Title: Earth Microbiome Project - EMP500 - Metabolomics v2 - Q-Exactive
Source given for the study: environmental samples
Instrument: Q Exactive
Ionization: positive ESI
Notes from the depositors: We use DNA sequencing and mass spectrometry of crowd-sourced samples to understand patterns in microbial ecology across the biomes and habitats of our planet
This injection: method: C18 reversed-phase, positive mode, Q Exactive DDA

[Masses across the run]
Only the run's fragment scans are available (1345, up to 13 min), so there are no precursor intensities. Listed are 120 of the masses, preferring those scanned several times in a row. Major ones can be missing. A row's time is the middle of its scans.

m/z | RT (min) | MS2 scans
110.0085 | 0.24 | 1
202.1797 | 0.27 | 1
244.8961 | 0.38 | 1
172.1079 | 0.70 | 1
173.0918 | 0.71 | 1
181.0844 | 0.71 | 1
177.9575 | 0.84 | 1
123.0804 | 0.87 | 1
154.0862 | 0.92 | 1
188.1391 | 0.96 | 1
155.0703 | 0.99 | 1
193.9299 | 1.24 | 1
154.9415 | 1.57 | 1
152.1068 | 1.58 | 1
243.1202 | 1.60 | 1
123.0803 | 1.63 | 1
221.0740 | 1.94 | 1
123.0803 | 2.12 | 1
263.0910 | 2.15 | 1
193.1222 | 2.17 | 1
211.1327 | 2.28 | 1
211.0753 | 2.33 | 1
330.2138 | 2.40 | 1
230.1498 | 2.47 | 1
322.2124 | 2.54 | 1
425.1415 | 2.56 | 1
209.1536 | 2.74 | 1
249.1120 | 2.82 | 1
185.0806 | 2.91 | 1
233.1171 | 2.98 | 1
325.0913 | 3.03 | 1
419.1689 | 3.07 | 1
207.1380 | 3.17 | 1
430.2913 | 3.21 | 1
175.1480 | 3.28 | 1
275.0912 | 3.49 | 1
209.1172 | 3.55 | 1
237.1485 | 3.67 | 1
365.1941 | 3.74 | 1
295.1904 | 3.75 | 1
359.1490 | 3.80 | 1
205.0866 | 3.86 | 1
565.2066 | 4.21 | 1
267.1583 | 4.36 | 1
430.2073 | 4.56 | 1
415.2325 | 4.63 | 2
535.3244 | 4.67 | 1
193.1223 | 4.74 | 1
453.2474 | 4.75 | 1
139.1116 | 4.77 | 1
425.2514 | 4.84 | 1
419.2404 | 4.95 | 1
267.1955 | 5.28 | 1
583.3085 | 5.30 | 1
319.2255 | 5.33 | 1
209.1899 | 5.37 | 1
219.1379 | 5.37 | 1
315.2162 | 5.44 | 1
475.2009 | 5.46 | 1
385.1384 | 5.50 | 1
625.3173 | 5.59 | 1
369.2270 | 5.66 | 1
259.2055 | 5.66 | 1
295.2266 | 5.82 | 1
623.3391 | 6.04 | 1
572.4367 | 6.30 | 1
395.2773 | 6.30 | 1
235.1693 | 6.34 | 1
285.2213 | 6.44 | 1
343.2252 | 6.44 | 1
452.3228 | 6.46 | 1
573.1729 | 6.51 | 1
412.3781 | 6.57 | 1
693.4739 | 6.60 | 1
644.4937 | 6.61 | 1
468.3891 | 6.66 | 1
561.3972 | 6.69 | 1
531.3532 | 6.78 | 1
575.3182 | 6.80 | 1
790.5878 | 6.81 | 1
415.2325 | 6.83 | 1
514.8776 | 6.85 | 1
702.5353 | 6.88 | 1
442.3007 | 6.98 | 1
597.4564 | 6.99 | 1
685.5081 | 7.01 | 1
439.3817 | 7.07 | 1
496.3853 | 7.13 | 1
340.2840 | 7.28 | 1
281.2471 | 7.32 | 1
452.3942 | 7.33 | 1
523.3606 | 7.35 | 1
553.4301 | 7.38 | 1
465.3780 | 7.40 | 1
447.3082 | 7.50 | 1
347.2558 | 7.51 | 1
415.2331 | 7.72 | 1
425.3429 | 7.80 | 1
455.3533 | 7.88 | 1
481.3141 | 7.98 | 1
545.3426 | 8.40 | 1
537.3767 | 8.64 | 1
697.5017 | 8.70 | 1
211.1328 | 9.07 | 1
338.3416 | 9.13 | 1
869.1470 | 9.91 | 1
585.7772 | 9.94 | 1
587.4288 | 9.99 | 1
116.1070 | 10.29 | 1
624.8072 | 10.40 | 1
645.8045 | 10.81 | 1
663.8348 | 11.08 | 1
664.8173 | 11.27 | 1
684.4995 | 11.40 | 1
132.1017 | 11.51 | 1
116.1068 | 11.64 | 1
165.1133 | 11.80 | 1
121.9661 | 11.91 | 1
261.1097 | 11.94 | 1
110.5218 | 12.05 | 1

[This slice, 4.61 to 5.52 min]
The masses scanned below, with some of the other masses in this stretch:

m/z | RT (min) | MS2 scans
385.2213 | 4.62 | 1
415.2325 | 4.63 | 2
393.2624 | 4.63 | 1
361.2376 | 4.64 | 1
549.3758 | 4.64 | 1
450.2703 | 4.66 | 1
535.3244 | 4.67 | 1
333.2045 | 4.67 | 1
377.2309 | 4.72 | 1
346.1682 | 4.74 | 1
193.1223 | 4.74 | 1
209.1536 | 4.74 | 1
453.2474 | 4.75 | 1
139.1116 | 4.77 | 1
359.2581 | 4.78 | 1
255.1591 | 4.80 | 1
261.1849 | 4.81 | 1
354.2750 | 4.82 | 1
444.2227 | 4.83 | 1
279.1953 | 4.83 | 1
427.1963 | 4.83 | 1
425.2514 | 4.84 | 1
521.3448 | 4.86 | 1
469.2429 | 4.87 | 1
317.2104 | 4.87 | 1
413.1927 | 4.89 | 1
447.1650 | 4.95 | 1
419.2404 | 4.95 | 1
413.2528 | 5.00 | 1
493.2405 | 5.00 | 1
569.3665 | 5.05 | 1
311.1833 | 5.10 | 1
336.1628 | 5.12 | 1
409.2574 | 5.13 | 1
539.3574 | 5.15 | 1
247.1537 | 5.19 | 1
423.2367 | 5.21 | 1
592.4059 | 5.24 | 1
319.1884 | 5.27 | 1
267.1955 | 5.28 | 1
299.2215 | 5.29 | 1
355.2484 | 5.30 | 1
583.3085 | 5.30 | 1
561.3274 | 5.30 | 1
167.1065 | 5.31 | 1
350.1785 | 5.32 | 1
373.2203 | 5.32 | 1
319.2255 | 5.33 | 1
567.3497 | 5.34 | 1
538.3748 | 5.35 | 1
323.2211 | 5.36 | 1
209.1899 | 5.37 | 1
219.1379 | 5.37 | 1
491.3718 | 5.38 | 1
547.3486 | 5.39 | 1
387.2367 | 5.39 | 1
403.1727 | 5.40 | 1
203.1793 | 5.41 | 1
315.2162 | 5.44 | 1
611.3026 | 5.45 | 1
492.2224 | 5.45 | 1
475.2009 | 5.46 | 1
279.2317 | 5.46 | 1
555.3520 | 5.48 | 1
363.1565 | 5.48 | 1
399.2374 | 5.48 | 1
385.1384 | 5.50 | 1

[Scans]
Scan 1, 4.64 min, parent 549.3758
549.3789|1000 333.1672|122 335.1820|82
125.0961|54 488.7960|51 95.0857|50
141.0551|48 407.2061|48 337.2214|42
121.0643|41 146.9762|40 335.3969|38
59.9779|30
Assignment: Formula candidates: C30H54NaO7+, score 0.54. The first would be C30H54O7 as [M+Na]+. If C30H54NaO7+: peaks explained: 337.2214 C16H33O7+, 335.1820 C17H28NaO5+, 333.1672 C17H26NaO5+, 141.0551 C7H9O3+, 125.0961 C8H13O+, 121.0643 C8H9O+, 95.0857 C7H11+.

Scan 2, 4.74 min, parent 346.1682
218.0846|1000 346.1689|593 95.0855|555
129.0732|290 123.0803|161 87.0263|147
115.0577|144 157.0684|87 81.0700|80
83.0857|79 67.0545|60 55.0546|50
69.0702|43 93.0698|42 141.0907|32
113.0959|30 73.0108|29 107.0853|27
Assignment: Formula candidates: C16H28NO5S+, score 0.86. The first would be C16H27NO5S as [M+H]+. If C16H28NO5S+: fragment formulas: 218.0846 C9H16NO3S+, 157.0684 C8H13OS+, 129.0732 C7H13S+, 123.0803 C8H11O+, 115.0577 C6H11S+, 95.0855 C7H11+, 93.0698 C7H9+, 87.0263 C4H7S+, 83.0857 C6H11+, 81.0700 C6H9+, 69.0702 C5H9+, 67.0545 C5H7+, 55.0546 C4H7+.

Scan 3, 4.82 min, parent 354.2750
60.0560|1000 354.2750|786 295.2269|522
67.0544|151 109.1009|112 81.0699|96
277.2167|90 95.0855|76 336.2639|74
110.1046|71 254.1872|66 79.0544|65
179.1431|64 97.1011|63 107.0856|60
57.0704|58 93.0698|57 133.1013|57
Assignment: Likely formula C19H35N3O3 ([M+H]+, ion C19H36N3O3+).
Peaks: 354.2750 = C19H36N3O3+ precursor | 336.2639 = C19H34N3O2+ | 295.2269 = C18H31O3+ | 277.2167 = C18H29O2+ | 179.1431 = C12H19O+ | 133.1013 = C10H13+ | 109.1009 = C8H13+ | 107.0856 = C8H11+ | 97.1011 = C7H13+ | 95.0855 = C7H11+ | 93.0698 = C7H9+ | 81.0699 = C6H9+ | 79.0544 = C6H7+ | 67.0544 = C5H7+ | 57.0704 = C4H9+

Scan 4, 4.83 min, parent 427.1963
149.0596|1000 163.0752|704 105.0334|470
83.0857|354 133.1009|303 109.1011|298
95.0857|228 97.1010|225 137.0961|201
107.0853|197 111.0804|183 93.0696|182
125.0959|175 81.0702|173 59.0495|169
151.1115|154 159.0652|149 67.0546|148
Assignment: Tentative composition C21H31O9+. Another ion of the same compound would help confirm this.
Peaks: 163.0752 = C10H11O2+ | 159.0652 = C7H11O4+ | 151.1115 = C10H15O+ | 149.0596 = C9H9O2+ | 137.0961 = C9H13O+ | 133.1009 = C10H13+ | 125.0959 = C8H13O+ | 111.0804 = C7H11O+ | 109.1011 = C8H13+ | 107.0853 = C8H11+ | 105.0334 = C7H5O+ | 97.1010 = C7H13+ | 95.0857 = C7H11+ | 93.0696 = C7H9+ | 83.0857 = C6H11+ | 81.0702 = C6H9+ | 67.0546 = C5H7+ | 59.0495 = C3H7O+

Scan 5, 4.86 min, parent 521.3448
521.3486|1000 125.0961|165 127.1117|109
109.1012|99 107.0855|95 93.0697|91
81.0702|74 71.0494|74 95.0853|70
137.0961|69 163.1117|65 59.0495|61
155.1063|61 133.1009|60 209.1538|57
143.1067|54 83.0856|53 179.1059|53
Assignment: Composition C30H49O7+; not identified further. Another ion of the same compound would help confirm this.
Peaks: 521.3486 = C30H49O7+ precursor | 209.1538 = C13H21O2+ | 179.1059 = C11H15O2+ | 163.1117 = C11H15O+ | 155.1063 = C9H15O2+ | 143.1067 = C8H15O2+ | 137.0961 = C9H13O+ | 133.1009 = C10H13+ | 127.1117 = C8H15O+ | 125.0961 = C8H13O+ | 109.1012 = C8H13+ | 107.0855 = C8H11+ | 95.0853 = C7H11+ | 93.0697 = C7H9+ | 83.0856 = C6H11+ | 81.0702 = C6H9+ | 71.0494 = C4H7O+ | 59.0495 = C3H7O+

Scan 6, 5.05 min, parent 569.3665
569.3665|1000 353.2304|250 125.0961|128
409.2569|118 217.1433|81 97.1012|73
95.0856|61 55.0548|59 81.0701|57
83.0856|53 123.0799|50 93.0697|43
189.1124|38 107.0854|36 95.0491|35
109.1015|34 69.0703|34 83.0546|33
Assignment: Low-mass fragments fit 125.0961 C8H13O+, 123.0799 C8H11O+, 109.1015 C8H13+, 107.0854 C8H11+, 97.1012 C7H13+, 95.0856 C7H11+, 95.0491 C6H7O+, 93.0697 C7H9+, 83.0856 C6H11+, 81.0701 C6H9+, 69.0703 C5H9+.

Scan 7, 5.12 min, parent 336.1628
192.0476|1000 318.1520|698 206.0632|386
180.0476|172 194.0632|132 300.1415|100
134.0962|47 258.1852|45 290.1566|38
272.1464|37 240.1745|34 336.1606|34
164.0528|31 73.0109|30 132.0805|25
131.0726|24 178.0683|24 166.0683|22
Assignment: Composition C18H26NO3S+; not identified further.
Peaks: 336.1606 = C18H26NO3S+ precursor | 318.1520 = C18H24NO2S+ | 300.1415 = C18H22NOS+ | 258.1852 = C17H24NO+ | 206.0632 = C11H12NOS+ | 194.0632 = C10H12NOS+ | 192.0476 = C10H10NOS+ | 180.0476 = C9H10NOS+ | 134.0962 = C9H12N+

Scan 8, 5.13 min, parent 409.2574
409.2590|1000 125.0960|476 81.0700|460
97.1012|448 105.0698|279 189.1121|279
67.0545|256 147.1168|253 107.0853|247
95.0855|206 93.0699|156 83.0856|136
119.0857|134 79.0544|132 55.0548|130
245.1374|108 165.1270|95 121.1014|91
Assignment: Level 4: C23H37O6+.
Peaks: 409.2590 = C23H37O6+ precursor | 245.1374 = C12H21O5+ | 189.1121 = C9H17O4+ | 165.1270 = C11H17O+ | 147.1168 = C11H15+ | 125.0960 = C8H13O+ | 121.1014 = C9H13+ | 119.0857 = C9H11+ | 107.0853 = C8H11+ | 105.0698 = C8H9+ | 97.1012 = C7H13+ | 95.0855 = C7H11+ | 93.0699 = C7H9+ | 83.0856 = C6H11+ | 81.0700 = C6H9+ | 79.0544 = C6H7+ | 67.0545 = C5H7+ | 55.0548 = C4H7+

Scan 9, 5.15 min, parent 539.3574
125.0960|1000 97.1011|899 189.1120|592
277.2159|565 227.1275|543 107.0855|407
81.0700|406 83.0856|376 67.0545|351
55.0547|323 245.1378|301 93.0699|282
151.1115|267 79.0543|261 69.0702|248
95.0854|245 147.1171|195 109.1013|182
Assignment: Tentative composition C30H51O8+.
Peaks: 277.2159 = C18H29O2+ | 245.1378 = C12H21O5+ | 227.1275 = C12H19O4+ | 189.1120 = C9H17O4+ | 151.1115 = C10H15O+ | 147.1171 = C11H15+ | 125.0960 = C8H13O+ | 109.1013 = C8H13+ | 107.0855 = C8H11+ | 97.1011 = C7H13+ | 95.0854 = C7H11+ | 93.0699 = C7H9+ | 83.0856 = C6H11+ | 81.0700 = C6H9+ | 79.0543 = C6H7+ | 69.0702 = C5H9+ | 67.0545 = C5H7+ | 55.0547 = C4H7+

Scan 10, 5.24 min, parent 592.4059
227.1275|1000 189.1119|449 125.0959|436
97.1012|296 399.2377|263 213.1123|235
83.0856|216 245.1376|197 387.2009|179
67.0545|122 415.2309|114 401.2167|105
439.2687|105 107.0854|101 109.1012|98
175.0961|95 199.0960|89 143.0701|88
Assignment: Tentative composition C30H58NO10+.
Peaks: 245.1376 = C12H21O5+ | 227.1275 = C12H19O4+ | 213.1123 = C11H17O4+ | 199.0960 = C10H15O4+ | 189.1119 = C9H17O4+ | 175.0961 = C8H15O4+ | 143.0701 = C7H11O3+ | 125.0959 = C8H13O+ | 109.1012 = C8H13+ | 107.0854 = C8H11+ | 97.1012 = C7H13+ | 83.0856 = C6H11+ | 67.0545 = C5H7+

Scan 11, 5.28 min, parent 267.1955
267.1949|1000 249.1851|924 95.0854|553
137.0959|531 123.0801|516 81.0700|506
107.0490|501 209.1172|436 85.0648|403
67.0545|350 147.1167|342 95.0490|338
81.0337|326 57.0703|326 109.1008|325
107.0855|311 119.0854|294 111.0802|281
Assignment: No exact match. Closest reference: FA 18:3;O ([M+H]+ 295.2268), shifted by -28.0313 (-C2H4). So [M+H]+ of C16H26O3. Treat the relationship as a lead only.
Peaks: 267.1949 = C16H27O3+ precursor | 249.1851 = C16H25O2+ | 147.1167 = C11H15+ | 137.0959 = C9H13O+ | 123.0801 = C8H11O+ | 119.0854 = C9H11+ | 109.1008 = C8H13+ | 107.0855 = C8H11+ | 107.0490 = C7H7O+ | 95.0854 = C7H11+ | 95.0490 = C6H7O+ | 85.0648 = C5H9O+ | 81.0700 = C6H9+ | 81.0337 = C5H5O+ | 67.0545 = C5H7+ | 57.0703 = C4H9+

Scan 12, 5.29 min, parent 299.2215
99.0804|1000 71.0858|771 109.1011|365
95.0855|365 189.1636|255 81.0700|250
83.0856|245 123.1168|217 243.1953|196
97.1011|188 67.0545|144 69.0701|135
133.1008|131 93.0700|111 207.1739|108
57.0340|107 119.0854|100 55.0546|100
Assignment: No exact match. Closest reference: MG 12:0 ([M+H-H2O]+ 257.2111), shifted by +42.0106 (+C2H2O). That gives C17H31O4+. The scaffold is a hypothesis.
Peaks: 243.1953 = C14H27O3+ | 133.1008 = C10H13+ | 123.1168 = C9H15+ | 119.0854 = C9H11+ | 109.1011 = C8H13+ | 99.0804 = C6H11O+ | 97.1011 = C7H13+ | 95.0855 = C7H11+ | 93.0700 = C7H9+ | 83.0856 = C6H11+ | 81.0700 = C6H9+ | 71.0858 = C5H11+ | 69.0701 = C5H9+ | 67.0545 = C5H7+ | 57.0340 = C3H5O+ | 55.0546 = C4H7+

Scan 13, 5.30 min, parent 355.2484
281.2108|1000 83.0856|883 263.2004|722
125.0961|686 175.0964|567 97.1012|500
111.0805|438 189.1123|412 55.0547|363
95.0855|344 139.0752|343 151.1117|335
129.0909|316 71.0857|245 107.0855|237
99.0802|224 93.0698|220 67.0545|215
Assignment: Composition C20H35O5+; not identified further. Another ion of the same compound would help confirm this.
Peaks: 281.2108 = C17H29O3+ | 263.2004 = C17H27O2+ | 189.1123 = C9H17O4+ | 175.0964 = C8H15O4+ | 151.1117 = C10H15O+ | 139.0752 = C8H11O2+ | 129.0909 = C7H13O2+ | 125.0961 = C8H13O+ | 111.0805 = C7H11O+ | 107.0855 = C8H11+ | 99.0802 = C6H11O+ | 97.1012 = C7H13+ | 95.0855 = C7H11+ | 93.0698 = C7H9+ | 83.0856 = C6H11+ | 71.0857 = C5H11+ | 67.0545 = C5H7+ | 55.0547 = C4H7+

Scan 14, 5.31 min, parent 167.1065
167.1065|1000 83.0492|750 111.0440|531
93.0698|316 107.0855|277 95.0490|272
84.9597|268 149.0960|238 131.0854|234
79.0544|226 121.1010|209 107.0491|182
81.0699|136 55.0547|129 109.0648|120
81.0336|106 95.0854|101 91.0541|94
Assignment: Likely formula C10H14O2 ([M+H]+, ion C10H15O2+).
Peaks: 167.1065 = C10H15O2+ precursor | 149.0960 = C10H13O+ | 131.0854 = C10H11+ | 121.1010 = C9H13+ | 111.0440 = C6H7O2+ | 109.0648 = C7H9O+ | 107.0855 = C8H11+ | 107.0491 = C7H7O+ | 95.0854 = C7H11+ | 95.0490 = C6H7O+ | 93.0698 = C7H9+ | 91.0541 = C7H7+ | 83.0492 = C5H7O+ | 81.0699 = C6H9+ | 81.0336 = C5H5O+ | 79.0544 = C6H7+ | 55.0547 = C4H7+

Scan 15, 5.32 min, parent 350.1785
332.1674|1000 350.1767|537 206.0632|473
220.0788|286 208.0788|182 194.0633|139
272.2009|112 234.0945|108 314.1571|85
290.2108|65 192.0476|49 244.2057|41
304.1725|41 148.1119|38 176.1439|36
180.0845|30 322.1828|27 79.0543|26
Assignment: Likely formula C19H27NO3S ([M+H]+, ion C19H28NO3S+).
Peaks: 350.1767 = C19H28NO3S+ precursor | 332.1674 = C19H26NO2S+ | 314.1571 = C19H24NOS+ | 304.1725 = C18H26NOS+ | 290.2108 = C18H28NO2+ | 272.2009 = C18H26NO+ | 244.2057 = C17H26N+ | 234.0945 = C13H16NOS+ | 220.0788 = C12H14NOS+ | 208.0788 = C11H14NOS+ | 206.0632 = C11H12NOS+ | 194.0633 = C10H12NOS+ | 192.0476 = C10H10NOS+

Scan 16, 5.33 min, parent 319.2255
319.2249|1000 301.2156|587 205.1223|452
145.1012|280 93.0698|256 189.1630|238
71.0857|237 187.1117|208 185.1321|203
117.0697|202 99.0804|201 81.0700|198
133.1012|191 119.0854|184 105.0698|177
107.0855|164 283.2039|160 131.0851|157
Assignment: Composition C20H31O3+; not identified further.
Peaks: 319.2249 = C20H31O3+ precursor | 301.2156 = C20H29O2+ | 205.1223 = C13H17O2+ | 189.1630 = C14H21+ | 187.1117 = C13H15O+ | 185.1321 = C14H17+ | 145.1012 = C11H13+ | 133.1012 = C10H13+ | 131.0851 = C10H11+ | 119.0854 = C9H11+ | 117.0697 = C9H9+ | 107.0855 = C8H11+ | 105.0698 = C8H9+ | 99.0804 = C6H11O+ | 93.0698 = C7H9+ | 81.0700 = C6H9+ | 71.0857 = C5H11+

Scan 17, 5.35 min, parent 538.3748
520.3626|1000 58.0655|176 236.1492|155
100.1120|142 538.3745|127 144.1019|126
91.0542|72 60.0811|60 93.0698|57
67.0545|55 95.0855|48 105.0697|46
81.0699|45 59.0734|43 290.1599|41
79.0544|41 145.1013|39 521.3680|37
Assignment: Formula only (level 4): C30H51NO7, [M+H]+.
Peaks: 538.3745 = C30H52NO7+ precursor | 520.3626 = C30H50NO6+ | 290.1599 = C13H24NO6+ | 236.1492 = C10H22NO5+ | 144.1019 = C7H14NO2+ | 105.0697 = C8H9+ | 100.1120 = C6H14N+ | 95.0855 = C7H11+ | 93.0698 = C7H9+ | 91.0542 = C7H7+ | 81.0699 = C6H9+ | 79.0544 = C6H7+ | 67.0545 = C5H7+ | 60.0811 = C3H10N+ | 58.0655 = C3H8N+

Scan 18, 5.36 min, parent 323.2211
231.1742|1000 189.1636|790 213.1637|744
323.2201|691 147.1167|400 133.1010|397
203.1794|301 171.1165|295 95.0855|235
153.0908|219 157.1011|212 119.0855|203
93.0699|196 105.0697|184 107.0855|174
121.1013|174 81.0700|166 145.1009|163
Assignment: Composition C19H31O4+; not identified further.
Peaks: 323.2201 = C19H31O4+ precursor | 231.1742 = C16H23O+ | 213.1637 = C16H21+ | 203.1794 = C15H23+ | 189.1636 = C14H21+ | 171.1165 = C13H15+ | 157.1011 = C12H13+ | 153.0908 = C9H13O2+ | 147.1167 = C11H15+ | 145.1009 = C11H13+ | 133.1010 = C10H13+ | 121.1013 = C9H13+ | 119.0855 = C9H11+ | 107.0855 = C8H11+ | 105.0697 = C8H9+ | 95.0855 = C7H11+ | 93.0699 = C7H9+ | 81.0700 = C6H9+

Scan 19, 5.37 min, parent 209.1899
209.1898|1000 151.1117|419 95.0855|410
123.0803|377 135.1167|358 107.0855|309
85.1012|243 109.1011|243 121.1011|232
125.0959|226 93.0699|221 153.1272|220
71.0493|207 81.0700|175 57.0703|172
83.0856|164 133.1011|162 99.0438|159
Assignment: Composition C14H25O+; not identified further.
Peaks: 209.1898 = C14H25O+ precursor | 153.1272 = C10H17O+ | 151.1117 = C10H15O+ | 135.1167 = C10H15+ | 125.0959 = C8H13O+ | 123.0803 = C8H11O+ | 121.1011 = C9H13+ | 109.1011 = C8H13+ | 107.0855 = C8H11+ | 95.0855 = C7H11+ | 93.0699 = C7H9+ | 85.1012 = C6H13+ | 83.0856 = C6H11+ | 81.0700 = C6H9+ | 71.0493 = C4H7O+ | 57.0703 = C4H9+

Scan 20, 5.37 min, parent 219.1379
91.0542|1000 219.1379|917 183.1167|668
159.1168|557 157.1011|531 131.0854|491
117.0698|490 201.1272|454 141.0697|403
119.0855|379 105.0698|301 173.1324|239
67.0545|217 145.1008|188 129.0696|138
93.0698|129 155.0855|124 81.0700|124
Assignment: Composition C14H19O2+; not identified further.
Peaks: 219.1379 = C14H19O2+ precursor | 201.1272 = C14H17O+ | 183.1167 = C14H15+ | 173.1324 = C13H17+ | 159.1168 = C12H15+ | 157.1011 = C12H13+ | 155.0855 = C12H11+ | 145.1008 = C11H13+ | 141.0697 = C11H9+ | 131.0854 = C10H11+ | 129.0696 = C10H9+ | 119.0855 = C9H11+ | 117.0698 = C9H9+ | 105.0698 = C8H9+ | 93.0698 = C7H9+ | 91.0542 = C7H7+ | 81.0700 = C6H9+ | 67.0545 = C5H7+

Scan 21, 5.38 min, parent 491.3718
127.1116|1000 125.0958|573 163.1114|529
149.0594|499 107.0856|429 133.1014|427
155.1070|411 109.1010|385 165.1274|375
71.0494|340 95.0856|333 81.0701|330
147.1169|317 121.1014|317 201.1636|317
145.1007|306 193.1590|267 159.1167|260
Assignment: Composition C30H51O5+; not identified further. Likely class: Prenol lipids.
Peaks: 201.1636 = C15H21+ | 193.1590 = C13H21O+ | 165.1274 = C11H17O+ | 163.1114 = C11H15O+ | 159.1167 = C12H15+ | 155.1070 = C9H15O2+ | 149.0594 = C9H9O2+ | 147.1169 = C11H15+ | 145.1007 = C11H13+ | 133.1014 = C10H13+ | 127.1116 = C8H15O+ | 125.0958 = C8H13O+ | 121.1014 = C9H13+ | 109.1010 = C8H13+ | 107.0856 = C8H11+ | 95.0856 = C7H11+ | 81.0701 = C6H9+ | 71.0494 = C4H7O+

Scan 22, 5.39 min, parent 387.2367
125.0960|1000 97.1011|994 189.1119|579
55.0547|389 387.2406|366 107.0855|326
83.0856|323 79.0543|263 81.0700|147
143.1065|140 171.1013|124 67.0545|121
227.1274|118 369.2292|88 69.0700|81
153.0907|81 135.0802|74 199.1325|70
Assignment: Composition C20H35O7+; not identified further.
Peaks: 387.2406 = C20H35O7+ precursor | 227.1274 = C12H19O4+ | 199.1325 = C11H19O3+ | 189.1119 = C9H17O4+ | 171.1013 = C9H15O3+ | 153.0907 = C9H13O2+ | 143.1065 = C8H15O2+ | 135.0802 = C9H11O+ | 125.0960 = C8H13O+ | 107.0855 = C8H11+ | 97.1011 = C7H13+ | 83.0856 = C6H11+ | 81.0700 = C6H9+ | 79.0543 = C6H7+ | 69.0700 = C5H9+ | 67.0545 = C5H7+ | 55.0547 = C4H7+

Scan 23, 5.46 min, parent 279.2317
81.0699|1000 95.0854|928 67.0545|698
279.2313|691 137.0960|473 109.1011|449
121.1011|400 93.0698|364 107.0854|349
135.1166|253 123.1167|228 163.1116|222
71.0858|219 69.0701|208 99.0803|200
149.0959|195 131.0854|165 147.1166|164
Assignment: Composition C18H31O2+; not identified further. Likely class: Fatty Acyls.
Peaks: 279.2313 = C18H31O2+ precursor | 163.1116 = C11H15O+ | 149.0959 = C10H13O+ | 147.1166 = C11H15+ | 137.0960 = C9H13O+ | 135.1166 = C10H15+ | 131.0854 = C10H11+ | 123.1167 = C9H15+ | 121.1011 = C9H13+ | 109.1011 = C8H13+ | 107.0854 = C8H11+ | 99.0803 = C6H11O+ | 95.0854 = C7H11+ | 93.0698 = C7H9+ | 81.0699 = C6H9+ | 71.0858 = C5H11+ | 69.0701 = C5H9+ | 67.0545 = C5H7+

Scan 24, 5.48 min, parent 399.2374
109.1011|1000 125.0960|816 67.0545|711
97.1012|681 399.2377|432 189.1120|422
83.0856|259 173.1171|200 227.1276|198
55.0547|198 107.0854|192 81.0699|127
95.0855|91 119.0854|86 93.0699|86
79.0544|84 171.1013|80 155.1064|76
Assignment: Composition C21H35O7+; not identified further.
Peaks: 399.2377 = C21H35O7+ precursor | 227.1276 = C12H19O4+ | 189.1120 = C9H17O4+ | 173.1171 = C9H17O3+ | 171.1013 = C9H15O3+ | 155.1064 = C9H15O2+ | 125.0960 = C8H13O+ | 119.0854 = C9H11+ | 109.1011 = C8H13+ | 107.0854 = C8H11+ | 97.1012 = C7H13+ | 95.0855 = C7H11+ | 93.0699 = C7H9+ | 83.0856 = C6H11+ | 81.0699 = C6H9+ | 79.0544 = C6H7+ | 67.0545 = C5H7+ | 55.0547 = C4H7+

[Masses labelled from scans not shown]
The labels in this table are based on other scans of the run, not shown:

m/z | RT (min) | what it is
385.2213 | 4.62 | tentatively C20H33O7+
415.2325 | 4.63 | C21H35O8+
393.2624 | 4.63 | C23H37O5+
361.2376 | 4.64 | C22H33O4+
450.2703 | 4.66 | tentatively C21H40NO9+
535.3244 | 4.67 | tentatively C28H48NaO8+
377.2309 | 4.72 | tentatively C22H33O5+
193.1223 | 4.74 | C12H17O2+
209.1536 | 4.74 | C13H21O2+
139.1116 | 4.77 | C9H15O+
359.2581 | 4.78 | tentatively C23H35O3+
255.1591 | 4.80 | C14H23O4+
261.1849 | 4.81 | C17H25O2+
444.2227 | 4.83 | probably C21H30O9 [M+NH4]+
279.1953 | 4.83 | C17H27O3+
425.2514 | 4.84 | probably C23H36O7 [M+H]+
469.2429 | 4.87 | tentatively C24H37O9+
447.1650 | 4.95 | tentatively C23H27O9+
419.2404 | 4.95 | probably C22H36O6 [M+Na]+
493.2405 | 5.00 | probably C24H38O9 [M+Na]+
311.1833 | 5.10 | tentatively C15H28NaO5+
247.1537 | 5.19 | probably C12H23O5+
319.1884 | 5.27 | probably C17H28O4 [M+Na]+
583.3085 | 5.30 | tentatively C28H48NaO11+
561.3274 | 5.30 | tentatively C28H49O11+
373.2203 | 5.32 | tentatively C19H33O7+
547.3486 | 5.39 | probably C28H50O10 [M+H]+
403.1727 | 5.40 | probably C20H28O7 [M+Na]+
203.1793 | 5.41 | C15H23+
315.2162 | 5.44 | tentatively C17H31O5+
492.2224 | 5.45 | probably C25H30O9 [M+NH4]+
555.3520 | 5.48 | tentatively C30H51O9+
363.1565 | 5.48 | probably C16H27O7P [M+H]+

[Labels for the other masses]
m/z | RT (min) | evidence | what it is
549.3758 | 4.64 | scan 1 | unassigned
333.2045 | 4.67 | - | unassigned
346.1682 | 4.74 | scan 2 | unassigned
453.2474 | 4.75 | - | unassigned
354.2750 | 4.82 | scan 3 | probably C19H35N3O3 [M+H]+
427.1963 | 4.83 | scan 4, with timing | probably [M+H]+ of the molecule that gives 444.2227 (C21H30O9)
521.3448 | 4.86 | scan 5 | probably C30H49O7+
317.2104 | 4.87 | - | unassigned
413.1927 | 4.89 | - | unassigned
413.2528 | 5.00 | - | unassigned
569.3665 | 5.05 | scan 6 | unassigned
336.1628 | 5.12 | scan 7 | C18H26NO3S+
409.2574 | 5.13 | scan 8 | C23H37O6+
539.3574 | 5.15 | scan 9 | tentatively C30H51O8+
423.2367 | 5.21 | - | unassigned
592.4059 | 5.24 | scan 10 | tentatively C30H58NO10+
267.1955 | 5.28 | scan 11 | probably C16H26O3 [M+H]+
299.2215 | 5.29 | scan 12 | C17H31O4+
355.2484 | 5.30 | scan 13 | probably C20H35O5+
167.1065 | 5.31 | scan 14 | probably C10H14O2 [M+H]+
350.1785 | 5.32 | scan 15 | probably C19H27NO3S [M+H]+
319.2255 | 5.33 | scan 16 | C20H31O3+
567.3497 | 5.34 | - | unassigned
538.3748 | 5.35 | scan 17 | probably C30H51NO7 [M+H]+
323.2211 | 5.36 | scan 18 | C19H31O4+
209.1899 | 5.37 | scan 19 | C14H25O+
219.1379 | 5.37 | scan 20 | C14H19O2+
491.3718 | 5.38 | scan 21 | C30H51O5+
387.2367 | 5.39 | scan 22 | C20H35O7+
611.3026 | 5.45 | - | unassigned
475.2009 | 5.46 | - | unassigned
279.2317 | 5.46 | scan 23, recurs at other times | C18H31O2+ (perhaps background, or a peak's tail)
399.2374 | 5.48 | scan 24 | C21H35O7+
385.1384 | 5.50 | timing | probably [M+Na]+ of the molecule that gives 363.1565 (C16H27O7P)

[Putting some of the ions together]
- At 4.83 min, 2 masses probably come from one molecule, C21H30O9: 444.2227 [M+NH4]+ and 427.1963 [M+H]+.
- At 5.48 min, 2 masses probably come from one molecule, C16H27O7P: 363.1565 [M+H]+ and 385.1384 [M+Na]+.